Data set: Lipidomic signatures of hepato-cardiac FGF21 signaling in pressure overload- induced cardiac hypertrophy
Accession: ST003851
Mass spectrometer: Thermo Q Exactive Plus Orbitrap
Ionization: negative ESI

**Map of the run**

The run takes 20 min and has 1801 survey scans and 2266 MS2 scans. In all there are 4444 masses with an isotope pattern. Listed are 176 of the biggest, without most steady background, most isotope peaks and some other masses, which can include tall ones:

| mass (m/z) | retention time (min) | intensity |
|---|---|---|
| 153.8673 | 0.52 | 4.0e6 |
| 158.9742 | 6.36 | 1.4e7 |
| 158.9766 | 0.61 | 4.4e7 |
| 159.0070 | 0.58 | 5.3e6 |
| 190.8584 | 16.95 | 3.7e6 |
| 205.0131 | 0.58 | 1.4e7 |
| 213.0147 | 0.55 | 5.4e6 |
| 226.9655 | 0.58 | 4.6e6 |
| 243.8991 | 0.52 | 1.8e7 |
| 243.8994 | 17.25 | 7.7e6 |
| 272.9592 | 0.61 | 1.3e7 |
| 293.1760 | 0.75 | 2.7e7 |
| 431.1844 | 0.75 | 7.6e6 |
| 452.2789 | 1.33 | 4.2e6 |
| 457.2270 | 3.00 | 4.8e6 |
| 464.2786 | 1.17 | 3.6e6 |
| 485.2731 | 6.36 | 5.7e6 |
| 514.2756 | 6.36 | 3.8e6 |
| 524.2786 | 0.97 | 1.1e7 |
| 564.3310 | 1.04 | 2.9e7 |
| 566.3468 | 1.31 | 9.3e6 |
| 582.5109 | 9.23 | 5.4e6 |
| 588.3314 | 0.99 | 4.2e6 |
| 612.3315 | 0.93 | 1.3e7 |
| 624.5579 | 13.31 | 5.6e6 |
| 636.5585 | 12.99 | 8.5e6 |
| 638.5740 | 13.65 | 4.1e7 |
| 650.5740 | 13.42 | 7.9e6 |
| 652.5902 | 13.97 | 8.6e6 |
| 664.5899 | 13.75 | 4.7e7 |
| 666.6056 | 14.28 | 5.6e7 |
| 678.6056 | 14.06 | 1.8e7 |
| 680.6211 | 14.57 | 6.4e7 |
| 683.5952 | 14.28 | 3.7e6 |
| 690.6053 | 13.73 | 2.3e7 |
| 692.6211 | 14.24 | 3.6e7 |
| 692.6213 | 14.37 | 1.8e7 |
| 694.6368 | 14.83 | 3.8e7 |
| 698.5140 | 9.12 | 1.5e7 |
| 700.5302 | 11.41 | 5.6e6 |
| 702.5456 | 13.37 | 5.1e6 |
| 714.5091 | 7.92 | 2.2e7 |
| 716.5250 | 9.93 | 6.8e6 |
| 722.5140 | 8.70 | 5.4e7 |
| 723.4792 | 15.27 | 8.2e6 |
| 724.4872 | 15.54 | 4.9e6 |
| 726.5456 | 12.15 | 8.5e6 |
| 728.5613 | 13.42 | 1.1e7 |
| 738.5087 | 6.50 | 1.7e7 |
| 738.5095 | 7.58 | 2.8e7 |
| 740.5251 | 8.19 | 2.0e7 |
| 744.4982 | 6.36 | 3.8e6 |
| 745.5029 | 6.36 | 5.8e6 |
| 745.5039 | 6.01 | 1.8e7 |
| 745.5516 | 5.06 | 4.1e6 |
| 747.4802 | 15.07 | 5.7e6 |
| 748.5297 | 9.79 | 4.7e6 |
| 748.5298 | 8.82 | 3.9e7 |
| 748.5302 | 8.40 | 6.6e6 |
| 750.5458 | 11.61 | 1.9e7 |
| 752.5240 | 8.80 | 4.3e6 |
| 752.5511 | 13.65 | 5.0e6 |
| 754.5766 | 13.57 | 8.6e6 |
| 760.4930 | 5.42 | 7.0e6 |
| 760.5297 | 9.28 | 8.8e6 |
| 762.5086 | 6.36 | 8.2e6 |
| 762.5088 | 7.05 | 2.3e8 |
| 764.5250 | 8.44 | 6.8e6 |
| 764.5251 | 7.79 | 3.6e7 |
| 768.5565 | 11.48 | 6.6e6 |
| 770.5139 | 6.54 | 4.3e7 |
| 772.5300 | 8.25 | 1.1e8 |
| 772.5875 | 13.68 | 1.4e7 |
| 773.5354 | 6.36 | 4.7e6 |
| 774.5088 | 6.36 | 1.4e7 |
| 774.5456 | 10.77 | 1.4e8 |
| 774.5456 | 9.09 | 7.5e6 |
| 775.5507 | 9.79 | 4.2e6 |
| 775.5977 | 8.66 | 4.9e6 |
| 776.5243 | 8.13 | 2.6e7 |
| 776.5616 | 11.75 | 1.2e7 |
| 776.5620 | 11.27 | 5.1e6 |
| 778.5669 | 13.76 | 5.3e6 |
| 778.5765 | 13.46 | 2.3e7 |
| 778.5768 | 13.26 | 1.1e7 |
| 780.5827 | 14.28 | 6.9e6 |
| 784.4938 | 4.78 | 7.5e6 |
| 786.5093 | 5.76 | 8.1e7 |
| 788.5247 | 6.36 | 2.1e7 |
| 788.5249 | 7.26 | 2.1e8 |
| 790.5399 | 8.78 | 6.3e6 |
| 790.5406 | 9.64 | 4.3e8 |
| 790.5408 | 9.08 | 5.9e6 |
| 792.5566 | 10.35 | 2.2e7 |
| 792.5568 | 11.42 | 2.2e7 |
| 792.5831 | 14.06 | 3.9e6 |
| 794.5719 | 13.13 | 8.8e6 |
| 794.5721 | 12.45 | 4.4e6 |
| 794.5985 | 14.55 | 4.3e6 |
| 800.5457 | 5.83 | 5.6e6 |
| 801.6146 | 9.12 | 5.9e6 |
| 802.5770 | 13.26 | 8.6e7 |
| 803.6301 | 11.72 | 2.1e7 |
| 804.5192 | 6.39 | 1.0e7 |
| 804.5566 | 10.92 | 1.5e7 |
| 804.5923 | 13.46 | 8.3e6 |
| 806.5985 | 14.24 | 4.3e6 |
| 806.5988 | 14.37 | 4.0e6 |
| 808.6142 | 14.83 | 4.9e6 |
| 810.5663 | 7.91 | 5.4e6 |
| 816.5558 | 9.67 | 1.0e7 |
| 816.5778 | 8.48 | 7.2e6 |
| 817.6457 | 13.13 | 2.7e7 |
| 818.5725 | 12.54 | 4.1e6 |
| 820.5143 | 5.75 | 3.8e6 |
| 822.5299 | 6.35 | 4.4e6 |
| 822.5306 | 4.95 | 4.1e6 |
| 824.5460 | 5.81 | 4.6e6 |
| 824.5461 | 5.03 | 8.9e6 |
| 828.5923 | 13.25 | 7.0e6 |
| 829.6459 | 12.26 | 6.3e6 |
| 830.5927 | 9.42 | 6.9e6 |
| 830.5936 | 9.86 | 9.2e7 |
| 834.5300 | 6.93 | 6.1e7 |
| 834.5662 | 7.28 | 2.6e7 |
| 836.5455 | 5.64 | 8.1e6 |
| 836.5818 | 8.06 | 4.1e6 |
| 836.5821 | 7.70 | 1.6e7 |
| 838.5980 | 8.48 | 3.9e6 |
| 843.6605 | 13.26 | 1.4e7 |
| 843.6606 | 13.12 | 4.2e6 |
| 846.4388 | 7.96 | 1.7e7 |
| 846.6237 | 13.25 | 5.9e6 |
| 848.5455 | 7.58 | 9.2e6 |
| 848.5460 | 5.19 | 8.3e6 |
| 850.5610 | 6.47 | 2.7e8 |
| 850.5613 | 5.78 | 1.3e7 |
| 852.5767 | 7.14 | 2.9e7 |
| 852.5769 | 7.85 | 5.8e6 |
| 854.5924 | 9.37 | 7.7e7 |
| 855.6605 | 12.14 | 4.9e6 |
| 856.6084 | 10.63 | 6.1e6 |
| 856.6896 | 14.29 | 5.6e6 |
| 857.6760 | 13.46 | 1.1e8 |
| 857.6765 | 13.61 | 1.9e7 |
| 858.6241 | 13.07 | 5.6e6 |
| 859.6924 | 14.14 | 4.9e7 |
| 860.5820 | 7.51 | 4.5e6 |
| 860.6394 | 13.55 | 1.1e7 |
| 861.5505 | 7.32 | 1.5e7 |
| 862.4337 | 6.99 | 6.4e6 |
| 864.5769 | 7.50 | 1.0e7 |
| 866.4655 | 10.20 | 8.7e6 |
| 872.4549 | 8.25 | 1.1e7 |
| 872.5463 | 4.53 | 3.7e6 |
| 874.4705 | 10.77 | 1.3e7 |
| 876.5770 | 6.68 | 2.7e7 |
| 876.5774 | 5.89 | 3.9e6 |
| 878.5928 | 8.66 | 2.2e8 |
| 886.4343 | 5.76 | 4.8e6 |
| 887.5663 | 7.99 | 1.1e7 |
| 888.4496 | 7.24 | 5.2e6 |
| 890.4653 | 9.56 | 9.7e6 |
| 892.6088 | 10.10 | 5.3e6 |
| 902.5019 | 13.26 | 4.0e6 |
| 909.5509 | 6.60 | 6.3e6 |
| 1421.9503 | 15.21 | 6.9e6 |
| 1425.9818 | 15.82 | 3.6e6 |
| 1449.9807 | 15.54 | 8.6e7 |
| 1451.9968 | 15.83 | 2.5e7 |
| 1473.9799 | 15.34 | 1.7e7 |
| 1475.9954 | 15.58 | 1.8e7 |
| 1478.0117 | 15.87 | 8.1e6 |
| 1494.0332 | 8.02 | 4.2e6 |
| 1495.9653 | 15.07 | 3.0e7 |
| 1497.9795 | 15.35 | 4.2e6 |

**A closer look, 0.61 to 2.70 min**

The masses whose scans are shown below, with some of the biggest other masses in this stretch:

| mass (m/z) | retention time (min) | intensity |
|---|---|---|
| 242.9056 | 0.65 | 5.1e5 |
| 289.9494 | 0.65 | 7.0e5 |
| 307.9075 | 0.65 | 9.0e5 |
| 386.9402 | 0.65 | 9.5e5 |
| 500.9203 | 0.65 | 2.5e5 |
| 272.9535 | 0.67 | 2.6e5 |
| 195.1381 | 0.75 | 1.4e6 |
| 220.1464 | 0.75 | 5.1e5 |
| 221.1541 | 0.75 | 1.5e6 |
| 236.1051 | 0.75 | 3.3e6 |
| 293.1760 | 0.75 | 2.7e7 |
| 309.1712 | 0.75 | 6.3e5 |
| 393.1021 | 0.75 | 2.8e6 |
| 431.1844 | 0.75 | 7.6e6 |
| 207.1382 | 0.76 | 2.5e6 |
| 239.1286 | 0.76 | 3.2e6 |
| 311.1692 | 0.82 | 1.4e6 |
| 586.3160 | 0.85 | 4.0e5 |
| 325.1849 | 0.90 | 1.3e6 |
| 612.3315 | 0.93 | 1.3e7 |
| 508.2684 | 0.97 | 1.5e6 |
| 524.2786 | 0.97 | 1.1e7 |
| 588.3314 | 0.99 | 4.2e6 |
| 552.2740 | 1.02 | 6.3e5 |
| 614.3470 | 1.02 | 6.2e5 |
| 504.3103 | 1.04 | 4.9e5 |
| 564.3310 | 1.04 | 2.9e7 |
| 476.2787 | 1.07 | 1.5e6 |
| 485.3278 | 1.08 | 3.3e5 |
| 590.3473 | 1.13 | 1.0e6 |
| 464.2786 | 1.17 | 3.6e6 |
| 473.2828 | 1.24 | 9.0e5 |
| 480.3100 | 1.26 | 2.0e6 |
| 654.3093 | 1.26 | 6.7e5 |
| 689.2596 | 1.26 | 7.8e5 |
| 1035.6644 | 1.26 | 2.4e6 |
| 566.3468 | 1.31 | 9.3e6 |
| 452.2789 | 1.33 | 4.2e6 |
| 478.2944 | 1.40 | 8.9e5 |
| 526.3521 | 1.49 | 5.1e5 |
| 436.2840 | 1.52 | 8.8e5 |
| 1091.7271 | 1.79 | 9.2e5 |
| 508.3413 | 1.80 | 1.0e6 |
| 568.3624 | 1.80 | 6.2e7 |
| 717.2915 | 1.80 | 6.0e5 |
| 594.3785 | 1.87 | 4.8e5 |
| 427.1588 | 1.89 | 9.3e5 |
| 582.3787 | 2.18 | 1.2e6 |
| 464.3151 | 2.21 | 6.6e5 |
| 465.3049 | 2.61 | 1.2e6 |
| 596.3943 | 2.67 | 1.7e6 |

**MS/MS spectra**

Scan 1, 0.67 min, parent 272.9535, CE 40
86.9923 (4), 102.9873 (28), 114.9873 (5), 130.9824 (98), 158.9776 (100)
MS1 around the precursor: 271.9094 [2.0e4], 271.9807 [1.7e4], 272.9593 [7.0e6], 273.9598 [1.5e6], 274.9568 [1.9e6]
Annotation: Likely inorganic or metal-containing ion. The spectrum may be mixed.

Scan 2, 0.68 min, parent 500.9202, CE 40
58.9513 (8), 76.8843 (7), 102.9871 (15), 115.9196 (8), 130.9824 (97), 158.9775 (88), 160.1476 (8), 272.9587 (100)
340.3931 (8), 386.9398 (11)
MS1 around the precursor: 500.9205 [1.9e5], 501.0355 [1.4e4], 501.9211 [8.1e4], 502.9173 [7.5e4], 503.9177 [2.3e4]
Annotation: Likely inorganic or metal-containing ion.

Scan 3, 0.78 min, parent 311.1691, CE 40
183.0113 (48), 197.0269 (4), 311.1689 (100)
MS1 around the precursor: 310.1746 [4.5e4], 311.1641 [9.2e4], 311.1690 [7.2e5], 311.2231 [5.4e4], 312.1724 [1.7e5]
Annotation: Ion C17H27O3S-, likely [M-H]- of C17H28O3S; structure open. Class: Benzene and substituted derivatives.
Chance of each structure for C17H28O3S [M-H]-: 4-undecan-3-ylbenzenesulfonic acid, CCCCCCCCC(CC)c1ccc(S(=O)(=O)O)cc1 0.13; 4-undecan-6-ylbenzenesulfonic acid, CCCCCC(CCCCC)c1ccc(S(=O)(=O)O)cc1 0.11; C11-LAS, CCCCCCC(CCCC)c1ccc(S(=O)(=O)O)cc1 0.07; 4-undecan-2-ylbenzenesulfonic acid, CCCCCCCCCC(C)c1ccc(S(=O)(=O)O)cc1 0.07; not listed 0.62
Peaks: 183.0113 C8H7O3S-; 197.0269 C9H9O3S-; 311.1689 C17H27O3S- precursor

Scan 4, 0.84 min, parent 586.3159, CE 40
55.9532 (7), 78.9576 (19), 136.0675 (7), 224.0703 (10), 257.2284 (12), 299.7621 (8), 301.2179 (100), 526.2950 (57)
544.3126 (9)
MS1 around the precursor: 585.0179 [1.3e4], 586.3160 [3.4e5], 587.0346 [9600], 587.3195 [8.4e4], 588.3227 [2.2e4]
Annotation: Fragments are those of a lysophosphatidylcholine. Mass fits LPC 20:5, C28H48NO7P, as [M+HCOO]-.
Peaks: 301.2179 C20H29O2-; 526.2950 C27H45NO7P-

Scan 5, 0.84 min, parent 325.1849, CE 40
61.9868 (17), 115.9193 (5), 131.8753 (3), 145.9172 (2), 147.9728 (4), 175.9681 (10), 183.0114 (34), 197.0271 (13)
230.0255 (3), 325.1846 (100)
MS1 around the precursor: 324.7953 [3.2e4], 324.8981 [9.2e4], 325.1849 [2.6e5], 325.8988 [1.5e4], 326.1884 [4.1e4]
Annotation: Composition C18H29O3S-; not identified further. Class: Benzene and substituted derivatives.
Peaks: 183.0114 C8H7O3S-; 197.0271 C9H9O3S-; 325.1846 C18H29O3S- precursor

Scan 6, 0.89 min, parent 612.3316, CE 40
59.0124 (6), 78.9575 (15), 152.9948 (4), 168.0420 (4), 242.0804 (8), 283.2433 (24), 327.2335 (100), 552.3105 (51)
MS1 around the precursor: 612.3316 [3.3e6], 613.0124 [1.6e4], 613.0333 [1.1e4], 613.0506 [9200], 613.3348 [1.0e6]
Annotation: lysophosphatidylcholine; LPC 22:6; C30H50NO7P; [M+HCOO]-.
Peaks: 152.9948 C3H6O5P-; 168.0420 C4H11NO4P-; 242.0804 C7H17NO6P-; 283.2433 C21H31-; 327.2335 C22H31O2-; 552.3105 C29H47NO7P-

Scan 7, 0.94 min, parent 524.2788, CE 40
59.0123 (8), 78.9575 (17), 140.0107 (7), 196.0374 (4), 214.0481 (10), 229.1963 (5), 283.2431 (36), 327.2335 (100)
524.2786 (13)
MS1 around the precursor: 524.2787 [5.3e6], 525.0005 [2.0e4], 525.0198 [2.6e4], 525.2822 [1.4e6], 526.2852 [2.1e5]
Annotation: Level 3: LPE 22:6 | C27H44NO7P | [M-H]-.
Peaks: 196.0374 C5H11NO5P-; 214.0481 C5H13NO6P-; 229.1963 C17H25-; 283.2431 C21H31-; 327.2335 C22H31O2-; 524.2786 C27H43NO7P- precursor

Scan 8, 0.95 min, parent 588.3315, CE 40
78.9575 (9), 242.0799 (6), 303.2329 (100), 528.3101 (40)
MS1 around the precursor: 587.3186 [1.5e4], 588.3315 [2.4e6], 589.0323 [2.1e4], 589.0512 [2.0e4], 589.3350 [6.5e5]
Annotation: Lipid: LPC 20:4 (C28H50NO7P, [M+HCOO]-).
Peaks: 242.0799 C7H17NO6P-; 303.2329 C20H31O2-; 528.3101 C27H47NO7P-

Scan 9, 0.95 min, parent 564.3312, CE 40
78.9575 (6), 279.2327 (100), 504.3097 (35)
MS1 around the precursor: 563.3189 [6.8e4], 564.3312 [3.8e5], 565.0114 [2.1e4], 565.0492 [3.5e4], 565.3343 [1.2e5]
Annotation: LPC 18:2, C26H50NO7P, [M+HCOO]-; lysophosphatidylcholine by its class-specific fragments.
Peaks: 279.2327 C18H31O2-; 504.3097 C25H47NO7P-

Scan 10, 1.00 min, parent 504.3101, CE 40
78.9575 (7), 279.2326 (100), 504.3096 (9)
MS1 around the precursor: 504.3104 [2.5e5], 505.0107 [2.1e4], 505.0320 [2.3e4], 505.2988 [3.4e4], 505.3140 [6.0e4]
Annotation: Elutes with scan 9, whose fragments include this mass, so it may be a piece broken off in the ion source. From this scan alone: Ion C25H47NO7P-, likely [M-H]- of C25H48NO7P; structure open. Class: Glycerophospholipids.
Chance of each structure for C25H48NO7P [M-H]-: CCCCCC=CCC=CCCCCCCCC(=O)OCC(O)COP(=O)(O)OCCN(C)C (in silico) 0.13; CCCCCC=CCC=CCCCCCCCC(=O)OC(CO)COP(=O)(O)OCCN(C)C 0.13; not listed 0.74
Peaks: 279.2326 C18H31O2-; 504.3096 C25H47NO7P- precursor

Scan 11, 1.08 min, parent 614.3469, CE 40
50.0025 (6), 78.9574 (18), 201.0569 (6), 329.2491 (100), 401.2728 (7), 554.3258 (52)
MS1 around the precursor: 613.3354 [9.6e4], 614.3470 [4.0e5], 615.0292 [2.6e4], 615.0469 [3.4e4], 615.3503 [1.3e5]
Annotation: Fragments are those of a lysophosphatidylcholine. Mass fits LPC 22:5, C30H52NO7P, as [M+HCOO]-.
Peaks: 329.2491 C22H33O2-; 554.3258 C29H49NO7P-

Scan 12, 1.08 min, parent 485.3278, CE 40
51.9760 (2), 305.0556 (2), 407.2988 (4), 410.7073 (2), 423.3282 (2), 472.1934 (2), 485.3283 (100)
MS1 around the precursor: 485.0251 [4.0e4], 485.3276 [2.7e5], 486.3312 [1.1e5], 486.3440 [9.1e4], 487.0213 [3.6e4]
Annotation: Best ion formula, uncertain: C30H45O5-.

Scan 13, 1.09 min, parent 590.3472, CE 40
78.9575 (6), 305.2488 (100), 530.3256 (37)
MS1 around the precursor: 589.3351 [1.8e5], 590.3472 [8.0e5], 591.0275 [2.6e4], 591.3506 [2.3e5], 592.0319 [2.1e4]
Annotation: Level 3: LPC 20:3 | C28H52NO7P | [M+HCOO]-.
Peaks: 305.2488 C20H33O2-; 530.3256 C27H49NO7P-

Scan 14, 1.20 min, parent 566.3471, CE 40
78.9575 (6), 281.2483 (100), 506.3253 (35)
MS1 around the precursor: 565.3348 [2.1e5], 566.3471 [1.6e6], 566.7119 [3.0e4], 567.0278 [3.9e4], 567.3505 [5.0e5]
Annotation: [M+HCOO]- of LPC 18:1, C26H52NO7P (rule-based lipid annotation).
Peaks: 281.2483 C18H33O2-; 506.3253 C25H49NO7P-

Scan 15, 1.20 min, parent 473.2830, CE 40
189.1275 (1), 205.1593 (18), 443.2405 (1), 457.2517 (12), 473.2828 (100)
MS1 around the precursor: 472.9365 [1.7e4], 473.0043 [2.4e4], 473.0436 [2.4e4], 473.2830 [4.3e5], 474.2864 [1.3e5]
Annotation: Ion C28H42O4P-, likely [M-H]- of C28H43O4P; structure open.
Chance of each structure for C28H43O4P [M-H]-: bis(2,4-ditert-butylphenyl) hydrogen phosphate, CC(C)(C)c1ccc(OP(=O)(O)Oc2ccc(C(C)(C)C)cc2C(C)(C)C)c(C(C)(C)C)c1 0.44; bis(3,5-ditert-butyl-4-hydroxyphenyl)phosphinic acid, CC(C)(C)c1cc(P(=O)(O)c2cc(C(C)(C)C)c(O)c(C(C)(C)C)c2)cc(C(C)(C)C)c1O 0.11; bis(3,5-ditert-butylphenyl) hydrogen phosphate, CC(C)(C)c1cc(OP(=O)(O)Oc2cc(C(C)(C)C)cc(C(C)(C)C)c2)cc(C(C)(C)C)c1 0.04; not listed 0.41
Peaks: 189.1275 C13H17O-; 205.1593 C14H21O-; 457.2517 C27H38O4P-; 473.2828 C28H42O4P- precursor

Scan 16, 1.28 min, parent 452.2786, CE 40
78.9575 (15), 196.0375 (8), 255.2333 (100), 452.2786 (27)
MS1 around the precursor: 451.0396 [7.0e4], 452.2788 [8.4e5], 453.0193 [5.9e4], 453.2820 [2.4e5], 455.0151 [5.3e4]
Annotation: [M-H]- of LPE 16:0, C21H44NO7P (rule-based lipid annotation).
Peaks: 196.0375 C5H11NO5P-; 255.2333 C16H31O2-; 452.2786 C21H43NO7P- precursor

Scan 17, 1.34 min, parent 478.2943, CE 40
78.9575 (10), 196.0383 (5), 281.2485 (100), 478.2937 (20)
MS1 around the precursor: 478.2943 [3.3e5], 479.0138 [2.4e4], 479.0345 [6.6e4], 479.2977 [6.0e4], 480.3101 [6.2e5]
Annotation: lysophosphatidylethanolamine; LPE 18:1; C23H46NO7P; [M-H]-.
Peaks: 196.0383 C5H11NO5P-; 281.2485 C18H33O2-; 478.2937 C23H45NO7P- precursor

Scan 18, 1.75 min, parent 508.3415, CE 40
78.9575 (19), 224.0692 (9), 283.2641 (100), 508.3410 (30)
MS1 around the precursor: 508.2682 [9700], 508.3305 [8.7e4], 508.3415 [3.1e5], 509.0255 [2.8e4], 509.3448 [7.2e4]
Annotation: Ion C25H51NO7P-, likely [M-H]- of C25H52NO7P; structure open. Class: Glycerophospholipids.
Chance of each structure for C25H52NO7P [M-H]-: CCCCCCCCCCCCCCCCCC(=O)OCC(O)COP(=O)(O)OCCN(C)C 0.47; not listed 0.53
Peaks: 224.0692 C7H15NO5P-; 283.2641 C18H35O2-; 508.3410 C25H51NO7P- precursor

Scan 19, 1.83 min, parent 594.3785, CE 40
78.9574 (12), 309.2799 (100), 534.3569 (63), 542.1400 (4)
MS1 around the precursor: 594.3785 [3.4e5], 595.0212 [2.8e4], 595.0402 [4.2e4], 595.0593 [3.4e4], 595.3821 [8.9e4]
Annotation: Lipid: LPC 20:1 (C28H56NO7P, [M+HCOO]-).
Peaks: 309.2799 C20H37O2-; 534.3569 C27H53NO7P-

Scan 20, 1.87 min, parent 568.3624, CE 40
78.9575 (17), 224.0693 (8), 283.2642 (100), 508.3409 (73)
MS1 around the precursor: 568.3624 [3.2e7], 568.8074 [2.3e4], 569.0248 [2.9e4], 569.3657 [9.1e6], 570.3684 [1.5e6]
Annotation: Level 3: LPC 18:0 | C26H54NO7P | [M+HCOO]-.
Peaks: 224.0693 C7H15NO5P-; 283.2642 C18H35O2-; 508.3409 C25H51NO7P-

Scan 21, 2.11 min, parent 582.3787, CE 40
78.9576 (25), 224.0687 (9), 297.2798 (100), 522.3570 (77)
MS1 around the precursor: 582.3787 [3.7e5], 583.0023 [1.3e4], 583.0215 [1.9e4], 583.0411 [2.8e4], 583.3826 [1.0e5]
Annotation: Fragments are those of a lysophosphatidylcholine. Mass fits LPC 19:0, C27H56NO7P, as [M+HCOO]-.
Peaks: 224.0687 C7H15NO5P-; 297.2798 C19H37O2-; 522.3570 C26H53NO7P-

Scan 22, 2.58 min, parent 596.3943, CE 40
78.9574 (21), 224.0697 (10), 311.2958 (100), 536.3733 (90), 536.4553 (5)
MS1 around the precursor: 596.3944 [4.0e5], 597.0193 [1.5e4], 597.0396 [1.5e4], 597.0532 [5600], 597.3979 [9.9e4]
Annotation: lysophosphatidylcholine; LPC 20:0; C28H58NO7P; [M+HCOO]-.
Peaks: 224.0697 C7H15NO5P-; 311.2958 C20H39O2-; 536.3733 C27H55NO7P-

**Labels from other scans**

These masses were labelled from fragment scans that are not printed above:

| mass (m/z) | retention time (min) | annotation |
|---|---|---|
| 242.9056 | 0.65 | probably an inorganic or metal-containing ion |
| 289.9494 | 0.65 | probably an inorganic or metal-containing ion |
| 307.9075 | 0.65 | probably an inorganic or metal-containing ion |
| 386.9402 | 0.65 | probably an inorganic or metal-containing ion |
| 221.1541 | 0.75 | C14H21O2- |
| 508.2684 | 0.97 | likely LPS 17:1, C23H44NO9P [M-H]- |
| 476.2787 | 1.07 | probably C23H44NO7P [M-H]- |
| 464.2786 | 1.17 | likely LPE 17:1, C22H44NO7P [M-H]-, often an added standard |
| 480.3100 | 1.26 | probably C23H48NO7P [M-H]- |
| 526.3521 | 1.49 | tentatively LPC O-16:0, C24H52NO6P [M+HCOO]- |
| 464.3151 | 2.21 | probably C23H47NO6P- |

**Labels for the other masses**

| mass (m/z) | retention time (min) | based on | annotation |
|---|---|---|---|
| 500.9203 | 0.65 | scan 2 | probably an inorganic or metal-containing ion |
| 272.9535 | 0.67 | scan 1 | probably an inorganic or metal-containing ion |
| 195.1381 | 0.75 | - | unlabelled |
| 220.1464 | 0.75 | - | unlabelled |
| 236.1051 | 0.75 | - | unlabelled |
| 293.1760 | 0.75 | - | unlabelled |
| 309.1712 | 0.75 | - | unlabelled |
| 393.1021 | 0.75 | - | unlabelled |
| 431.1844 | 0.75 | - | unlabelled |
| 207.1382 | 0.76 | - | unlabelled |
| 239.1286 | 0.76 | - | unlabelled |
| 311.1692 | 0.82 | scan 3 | probably C17H28O3S [M-H]- |
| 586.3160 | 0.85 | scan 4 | LPC 20:5, C28H48NO7P [M+HCOO]- |
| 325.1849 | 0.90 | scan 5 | C18H29O3S- |
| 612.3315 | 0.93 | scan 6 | LPC 22:6, C30H50NO7P [M+HCOO]- |
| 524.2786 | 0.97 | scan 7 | LPE 22:6, C27H44NO7P [M-H]- |
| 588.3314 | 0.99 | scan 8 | LPC 20:4, C28H50NO7P [M+HCOO]- |
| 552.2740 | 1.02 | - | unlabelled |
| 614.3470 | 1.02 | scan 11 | LPC 22:5, C30H52NO7P [M+HCOO]- |
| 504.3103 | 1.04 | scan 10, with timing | C25H47NO7P-, probably an in-source fragment of the molecule that gives 564.3310 (LPC 18:2) |
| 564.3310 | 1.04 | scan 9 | LPC 18:2, C26H50NO7P [M+HCOO]- |
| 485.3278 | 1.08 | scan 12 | tentatively C30H45O5- |
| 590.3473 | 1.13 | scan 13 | LPC 20:3, C28H52NO7P [M+HCOO]- |
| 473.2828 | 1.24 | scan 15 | probably C28H43O4P [M-H]- |
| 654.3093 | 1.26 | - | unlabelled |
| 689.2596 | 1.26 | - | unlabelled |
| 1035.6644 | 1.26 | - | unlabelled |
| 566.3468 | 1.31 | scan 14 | LPC 18:1, C26H52NO7P [M+HCOO]- |
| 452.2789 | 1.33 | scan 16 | LPE 16:0, C21H44NO7P [M-H]- |
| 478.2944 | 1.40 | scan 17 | LPE 18:1, C23H46NO7P [M-H]- |
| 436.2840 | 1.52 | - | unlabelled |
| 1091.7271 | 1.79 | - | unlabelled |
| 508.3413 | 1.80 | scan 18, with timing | C25H51NO7P-, probably an in-source fragment of the molecule that gives 568.3624 (LPC 18:0) |
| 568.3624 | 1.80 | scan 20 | LPC 18:0, C26H54NO7P [M+HCOO]- |
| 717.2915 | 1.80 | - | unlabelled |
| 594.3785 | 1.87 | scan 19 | LPC 20:1, C28H56NO7P [M+HCOO]- |
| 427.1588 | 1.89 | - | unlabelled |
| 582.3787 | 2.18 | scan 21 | LPC 19:0, C27H56NO7P [M+HCOO]- |
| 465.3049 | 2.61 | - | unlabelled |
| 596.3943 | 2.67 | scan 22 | LPC 20:0, C28H58NO7P [M+HCOO]- |

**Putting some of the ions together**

- At 1.04 min, 2 masses probably come from one molecule, LPC 18:2 (C26H50NO7P): 564.3310 [M+HCOO]- and 504.3103 fragment.
- At 1.80 min, 2 masses probably come from one molecule, LPC 18:0 (C26H54NO7P): 568.3624 [M+HCOO]- and 508.3413 fragment.